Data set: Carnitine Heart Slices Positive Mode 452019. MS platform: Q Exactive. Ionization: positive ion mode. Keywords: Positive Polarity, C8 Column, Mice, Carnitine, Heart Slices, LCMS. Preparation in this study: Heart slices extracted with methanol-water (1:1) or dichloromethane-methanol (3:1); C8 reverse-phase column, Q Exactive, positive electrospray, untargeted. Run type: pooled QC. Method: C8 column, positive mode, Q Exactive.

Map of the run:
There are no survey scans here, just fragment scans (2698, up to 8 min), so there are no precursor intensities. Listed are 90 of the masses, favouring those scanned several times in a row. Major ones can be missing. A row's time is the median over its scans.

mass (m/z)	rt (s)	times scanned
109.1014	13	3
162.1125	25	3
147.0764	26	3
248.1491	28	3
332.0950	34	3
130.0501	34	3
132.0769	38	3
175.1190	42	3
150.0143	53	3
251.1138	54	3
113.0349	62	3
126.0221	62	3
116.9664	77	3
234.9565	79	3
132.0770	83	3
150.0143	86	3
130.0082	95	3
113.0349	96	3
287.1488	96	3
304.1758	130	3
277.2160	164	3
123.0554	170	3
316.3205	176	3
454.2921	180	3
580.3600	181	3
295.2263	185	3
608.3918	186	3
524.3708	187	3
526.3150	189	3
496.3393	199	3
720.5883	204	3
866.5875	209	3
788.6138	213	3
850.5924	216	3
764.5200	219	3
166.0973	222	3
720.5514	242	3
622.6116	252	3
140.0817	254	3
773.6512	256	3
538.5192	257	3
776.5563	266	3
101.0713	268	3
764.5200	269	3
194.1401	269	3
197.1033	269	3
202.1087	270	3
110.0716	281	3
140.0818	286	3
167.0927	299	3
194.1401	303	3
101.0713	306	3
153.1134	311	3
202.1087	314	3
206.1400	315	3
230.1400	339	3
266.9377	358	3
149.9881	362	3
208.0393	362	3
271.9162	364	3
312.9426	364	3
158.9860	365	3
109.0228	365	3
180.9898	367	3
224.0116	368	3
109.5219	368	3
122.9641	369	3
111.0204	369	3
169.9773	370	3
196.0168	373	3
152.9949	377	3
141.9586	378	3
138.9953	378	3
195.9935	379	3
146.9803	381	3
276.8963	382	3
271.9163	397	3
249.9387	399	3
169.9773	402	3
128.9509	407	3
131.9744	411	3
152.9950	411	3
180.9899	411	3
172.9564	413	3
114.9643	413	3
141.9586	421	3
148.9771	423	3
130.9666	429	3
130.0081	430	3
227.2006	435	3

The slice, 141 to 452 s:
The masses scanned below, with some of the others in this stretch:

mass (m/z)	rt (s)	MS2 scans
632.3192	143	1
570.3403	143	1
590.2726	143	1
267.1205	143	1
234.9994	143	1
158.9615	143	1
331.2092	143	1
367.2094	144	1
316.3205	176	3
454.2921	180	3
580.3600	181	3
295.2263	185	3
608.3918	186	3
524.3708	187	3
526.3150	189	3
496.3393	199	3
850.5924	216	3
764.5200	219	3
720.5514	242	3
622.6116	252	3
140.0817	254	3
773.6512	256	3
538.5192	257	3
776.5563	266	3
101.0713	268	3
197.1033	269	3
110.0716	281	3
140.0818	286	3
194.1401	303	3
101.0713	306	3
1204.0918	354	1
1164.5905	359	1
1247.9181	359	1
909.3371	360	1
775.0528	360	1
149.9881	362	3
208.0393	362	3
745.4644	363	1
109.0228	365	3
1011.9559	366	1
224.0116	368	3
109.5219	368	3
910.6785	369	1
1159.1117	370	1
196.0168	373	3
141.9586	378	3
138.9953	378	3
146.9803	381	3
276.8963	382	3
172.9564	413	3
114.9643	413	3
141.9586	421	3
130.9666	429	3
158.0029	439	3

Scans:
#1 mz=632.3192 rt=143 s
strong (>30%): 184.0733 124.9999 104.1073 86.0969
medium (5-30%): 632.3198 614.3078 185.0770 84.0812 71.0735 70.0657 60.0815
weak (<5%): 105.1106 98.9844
Ion formula probably C30H51NO11P+. Another ion of the same compound would help confirm this.
Fragment ions:
- 632.3198 = C30H51NO11P+ precursor
- 614.3078 = C30H49NO10P+ loss of H2O
- 184.0733 = C5H15NO4P+
- 124.9999 = C2H6O4P+
- 104.1073 = C5H14NO+
- 98.9844 = H4O4P+
- 86.0969 = C5H12N+
- 84.0812 = C5H10N+
- 70.0657 = C4H8N+
- 60.0815 = C3H10N+

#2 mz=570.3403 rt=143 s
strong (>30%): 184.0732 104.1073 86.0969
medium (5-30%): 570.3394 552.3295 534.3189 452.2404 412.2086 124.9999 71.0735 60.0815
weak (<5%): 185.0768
A weak lead: LPC 18:1;O3, C26H52NO10P, [M+H]+. A better scan would help confirm this.
Fragment ions:
- 570.3394 = C26H53NO10P+ precursor
- 552.3295 = C26H51NO9P+ loss of H2O
- 534.3189 = C26H49NO8P+ loss of 2 H2O
- 452.2404 = C20H39NO8P+
- 412.2086 = C17H35NO8P+
- 184.0732 = C5H15NO4P+
- 124.9999 = C2H6O4P+
- 104.1073 = C5H14NO+
- 86.0969 = C5H12N+
- 60.0815 = C3H10N+

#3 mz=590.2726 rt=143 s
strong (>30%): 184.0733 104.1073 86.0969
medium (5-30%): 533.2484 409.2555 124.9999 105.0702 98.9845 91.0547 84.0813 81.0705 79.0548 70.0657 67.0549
Formula candidates: C32H41NNaO8+ 0.18. Low-mass fragments fit 105.0702 C8H9+, 104.1073 C5H14NO+, 91.0547 C7H7+, 86.0969 C5H12N+, 84.0813 C5H10N+, 81.0705 C6H9+, 79.0548 C6H7+, 70.0657 C4H8N+, 67.0549 C5H7+. Often a marker: 104.1073 (choline), 91.0547 (benzyl or tropylium), 70.0657 (proline immonium); isomers are possible.

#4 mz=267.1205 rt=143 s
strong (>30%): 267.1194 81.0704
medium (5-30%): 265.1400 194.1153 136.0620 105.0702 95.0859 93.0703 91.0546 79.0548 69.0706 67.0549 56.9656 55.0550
Low-mass fragments fit 105.0702 C8H9+, 95.0859 C7H11+, 93.0703 C7H9+, 91.0546 C7H7+, 81.0704 C6H9+, 79.0548 C6H7+, 69.0706 C5H9+, 67.0549 C5H7+, 55.0550 C4H7+. Often a marker: 91.0546 (benzyl or tropylium); isomers are possible.

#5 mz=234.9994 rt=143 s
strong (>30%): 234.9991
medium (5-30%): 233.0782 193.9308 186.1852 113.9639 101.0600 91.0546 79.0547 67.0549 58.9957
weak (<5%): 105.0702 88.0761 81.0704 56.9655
Ion C10H7N2OS2+, likely [M+H]+ of C10H6N2OS2; structure open.

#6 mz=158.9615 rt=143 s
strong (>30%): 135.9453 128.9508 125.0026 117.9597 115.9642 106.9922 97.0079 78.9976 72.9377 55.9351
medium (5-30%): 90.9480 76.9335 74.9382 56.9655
Likely salt cluster ion.

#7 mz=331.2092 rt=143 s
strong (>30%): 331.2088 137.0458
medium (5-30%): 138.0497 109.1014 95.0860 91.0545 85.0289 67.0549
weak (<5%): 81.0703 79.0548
Tentatively PPG (5), CC(O)COC(C)COC(C)COC(C)COC(C)CO or a related isomer (C15H32O6, [M+Na]+). Another ion of the same compound would help confirm this.
Fragment ions:
- 331.2088 = C15H32NaO6+ precursor
- 137.0458 = C4H9O5+
- 109.1014 = C8H13+
- 95.0860 = C7H11+
- 91.0545 = C7H7+
- 85.0289 = C4H5O2+
- 81.0703 = C6H9+
- 79.0548 = C6H7+
- 67.0549 = C5H7+

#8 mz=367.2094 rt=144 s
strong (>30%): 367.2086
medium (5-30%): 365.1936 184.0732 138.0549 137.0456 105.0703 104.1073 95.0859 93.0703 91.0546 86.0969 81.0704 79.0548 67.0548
Low-mass fragments fit 105.0703 C8H9+, 104.1073 C5H14NO+, 95.0859 C7H11+, 93.0703 C7H9+, 91.0546 C7H7+, 86.0969 C5H12N+, 81.0704 C6H9+, 79.0548 C6H7+, 67.0548 C5H7+. Often a marker: 104.1073 (choline), 91.0546 (benzyl or tropylium); isomers are possible.

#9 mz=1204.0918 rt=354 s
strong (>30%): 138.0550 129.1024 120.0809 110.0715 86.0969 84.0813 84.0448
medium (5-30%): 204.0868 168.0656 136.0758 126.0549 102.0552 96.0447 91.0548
Low-mass fragments fit 120.0809 C8H10N+, 110.0715 C5H8N3+, 102.0552 C4H8NO2+, 96.0447 C5H6NO+, 91.0548 C7H7+, 86.0969 C5H12N+, 84.0813 C5H10N+, 84.0448 C4H6NO+. Often a marker: 120.0809 (phenylalanine immonium), 110.0715 (histidine immonium), 84.0813 (lysine or pipecolate immonium); isomers are possible.

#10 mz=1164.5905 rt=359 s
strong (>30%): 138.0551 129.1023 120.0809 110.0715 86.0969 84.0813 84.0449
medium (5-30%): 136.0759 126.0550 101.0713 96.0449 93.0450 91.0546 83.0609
Low-mass fragments fit 120.0809 C8H10N+, 110.0715 C5H8N3+, 101.0713 C4H9N2O+, 96.0449 C5H6NO+, 93.0450 C5H5N2+, 91.0546 C7H7+, 86.0969 C5H12N+, 84.0813 C5H10N+, 84.0449 C4H6NO+, 83.0609 C4H7N2+. Often a marker: 120.0809 (phenylalanine immonium), 110.0715 (histidine immonium), 84.0813 (lysine or pipecolate immonium); isomers are possible.

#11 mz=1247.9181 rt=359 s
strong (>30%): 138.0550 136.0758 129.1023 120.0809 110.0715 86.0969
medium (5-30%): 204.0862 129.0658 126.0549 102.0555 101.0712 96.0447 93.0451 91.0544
Low-mass fragments fit 129.0658 C5H9N2O2+, 120.0809 C8H10N+, 110.0715 C5H8N3+, 102.0555 C4H8NO2+, 101.0712 C4H9N2O+, 96.0447 C5H6NO+, 93.0451 C5H5N2+, 91.0544 C7H7+, 86.0969 C5H12N+. Often a marker: 120.0809 (phenylalanine immonium), 110.0715 (histidine immonium), 86.0969 (leucine or isoleucine immonium); isomers are possible.

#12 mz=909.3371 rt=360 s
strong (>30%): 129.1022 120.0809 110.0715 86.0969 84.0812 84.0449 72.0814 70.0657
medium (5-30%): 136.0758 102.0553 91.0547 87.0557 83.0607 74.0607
Low-mass fragments fit 120.0809 C8H10N+, 110.0715 C5H8N3+, 102.0553 C4H8NO2+, 91.0547 C7H7+, 87.0557 C3H7N2O+, 86.0969 C5H12N+, 84.0812 C5H10N+, 84.0449 C4H6NO+, 83.0607 C4H7N2+, 74.0607 C3H8NO+, 72.0814 C4H10N+, 70.0657 C4H8N+. Often a marker: 120.0809 (phenylalanine immonium), 110.0715 (histidine immonium), 84.0812 (lysine or pipecolate immonium); isomers are possible.

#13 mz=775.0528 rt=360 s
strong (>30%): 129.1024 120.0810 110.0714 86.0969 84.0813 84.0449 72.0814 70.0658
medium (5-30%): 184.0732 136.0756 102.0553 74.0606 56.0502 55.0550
Low-mass fragments fit 120.0810 C8H10N+, 110.0714 C5H8N3+, 102.0553 C4H8NO2+, 86.0969 C5H12N+, 84.0813 C5H10N+, 84.0449 C4H6NO+, 74.0606 C3H8NO+, 72.0814 C4H10N+, 70.0658 C4H8N+, 56.0502 C3H6N+, 55.0550 C4H7+. Often a marker: 120.0810 (phenylalanine immonium), 110.0714 (histidine immonium), 84.0813 (lysine or pipecolate immonium); isomers are possible.

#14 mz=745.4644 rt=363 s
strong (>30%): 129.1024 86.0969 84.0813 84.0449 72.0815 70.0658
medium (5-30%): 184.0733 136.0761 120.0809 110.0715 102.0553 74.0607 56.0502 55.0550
Low-mass fragments fit 136.0761 C8H10NO+, 120.0809 C8H10N+, 110.0715 C5H8N3+, 102.0553 C4H8NO2+, 86.0969 C5H12N+, 84.0813 C5H10N+, 84.0449 C4H6NO+, 74.0607 C3H8NO+, 72.0815 C4H10N+, 70.0658 C4H8N+, 56.0502 C3H6N+, 55.0550 C4H7+. Often a marker: 136.0761 (tyrosine immonium), 120.0809 (phenylalanine immonium), 110.0715 (histidine immonium); isomers are possible.

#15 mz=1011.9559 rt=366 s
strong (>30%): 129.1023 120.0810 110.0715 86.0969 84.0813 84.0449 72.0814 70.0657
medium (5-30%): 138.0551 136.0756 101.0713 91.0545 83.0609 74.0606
Low-mass fragments fit 120.0810 C8H10N+, 110.0715 C5H8N3+, 101.0713 C4H9N2O+, 91.0545 C7H7+, 86.0969 C5H12N+, 84.0813 C5H10N+, 84.0449 C4H6NO+, 83.0609 C4H7N2+, 74.0606 C3H8NO+, 72.0814 C4H10N+, 70.0657 C4H8N+. Often a marker: 120.0810 (phenylalanine immonium), 110.0715 (histidine immonium), 86.0969 (leucine or isoleucine immonium); isomers are possible.

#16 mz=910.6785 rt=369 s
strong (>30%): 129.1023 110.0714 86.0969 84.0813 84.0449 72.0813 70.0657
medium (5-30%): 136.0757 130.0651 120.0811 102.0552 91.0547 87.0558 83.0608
Low-mass fragments fit 130.0651 C9H8N+, 120.0811 C8H10N+, 110.0714 C5H8N3+, 102.0552 C4H8NO2+, 91.0547 C7H7+, 87.0558 C3H7N2O+, 86.0969 C5H12N+, 84.0813 C5H10N+, 84.0449 C4H6NO+, 83.0608 C4H7N2+, 72.0813 C4H10N+, 70.0657 C4H8N+. Often a marker: 120.0811 (phenylalanine immonium), 110.0714 (histidine immonium), 84.0813 (lysine or pipecolate immonium); isomers are possible.

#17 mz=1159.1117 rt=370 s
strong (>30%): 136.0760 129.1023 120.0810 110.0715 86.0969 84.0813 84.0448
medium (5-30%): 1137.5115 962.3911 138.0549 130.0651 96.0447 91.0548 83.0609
Low-mass fragments fit 136.0760 C8H10NO+, 130.0651 C9H8N+, 120.0810 C8H10N+, 110.0715 C5H8N3+, 96.0447 C5H6NO+, 91.0548 C7H7+, 86.0969 C5H12N+, 84.0813 C5H10N+, 84.0448 C4H6NO+, 83.0609 C4H7N2+. Often a marker: 136.0760 (tyrosine immonium), 120.0810 (phenylalanine immonium), 110.0715 (histidine immonium); isomers are possible.

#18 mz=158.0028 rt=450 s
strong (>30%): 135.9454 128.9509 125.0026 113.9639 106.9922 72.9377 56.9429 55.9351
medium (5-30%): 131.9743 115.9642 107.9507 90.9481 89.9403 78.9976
Likely inorganic or metal-containing ion.

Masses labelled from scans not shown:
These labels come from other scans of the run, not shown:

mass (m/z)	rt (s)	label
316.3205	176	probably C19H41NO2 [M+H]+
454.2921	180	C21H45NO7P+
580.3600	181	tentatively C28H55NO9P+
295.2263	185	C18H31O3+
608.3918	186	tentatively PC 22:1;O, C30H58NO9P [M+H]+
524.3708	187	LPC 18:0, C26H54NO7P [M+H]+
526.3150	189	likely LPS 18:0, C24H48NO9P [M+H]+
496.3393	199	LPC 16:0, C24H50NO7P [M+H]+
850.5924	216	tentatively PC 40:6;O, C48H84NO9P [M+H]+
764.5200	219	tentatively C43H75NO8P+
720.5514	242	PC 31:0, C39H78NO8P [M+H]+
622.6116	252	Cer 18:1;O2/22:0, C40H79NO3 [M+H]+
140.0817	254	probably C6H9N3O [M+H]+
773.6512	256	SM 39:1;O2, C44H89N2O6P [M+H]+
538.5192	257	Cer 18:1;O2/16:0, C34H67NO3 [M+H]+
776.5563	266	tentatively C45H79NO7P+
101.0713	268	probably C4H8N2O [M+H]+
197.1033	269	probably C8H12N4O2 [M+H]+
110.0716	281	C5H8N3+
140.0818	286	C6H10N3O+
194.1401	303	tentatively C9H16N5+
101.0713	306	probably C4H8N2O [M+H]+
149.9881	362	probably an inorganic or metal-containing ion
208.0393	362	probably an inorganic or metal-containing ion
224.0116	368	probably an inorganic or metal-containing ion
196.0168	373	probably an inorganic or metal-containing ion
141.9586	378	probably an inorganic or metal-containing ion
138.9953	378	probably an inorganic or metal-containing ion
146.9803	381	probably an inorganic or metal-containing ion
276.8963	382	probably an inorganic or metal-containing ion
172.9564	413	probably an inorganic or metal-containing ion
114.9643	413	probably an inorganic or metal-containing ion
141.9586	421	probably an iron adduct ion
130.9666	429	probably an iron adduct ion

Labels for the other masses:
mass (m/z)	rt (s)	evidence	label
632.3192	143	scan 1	tentatively C30H51NO11P+
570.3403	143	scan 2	tentatively LPC 18:1;O3, C26H52NO10P [M+H]+
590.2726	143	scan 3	not assigned
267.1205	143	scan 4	not assigned
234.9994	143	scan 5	probably C10H6N2OS2 [M+H]+
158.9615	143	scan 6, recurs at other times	probably a salt cluster ion (perhaps background, or a peak's tail)
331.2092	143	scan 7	tentatively PPG (5) or an isomer, C15H32O6 [M+Na]+, usually a lab contaminant
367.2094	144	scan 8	not assigned
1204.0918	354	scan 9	not assigned
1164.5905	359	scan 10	not assigned
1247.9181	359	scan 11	not assigned
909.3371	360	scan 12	not assigned
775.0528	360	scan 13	not assigned
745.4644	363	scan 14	not assigned
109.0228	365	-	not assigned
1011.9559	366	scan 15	not assigned
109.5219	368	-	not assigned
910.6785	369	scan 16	not assigned
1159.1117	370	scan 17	not assigned
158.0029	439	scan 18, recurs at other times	probably an inorganic or metal-containing ion (perhaps background, or a peak's tail)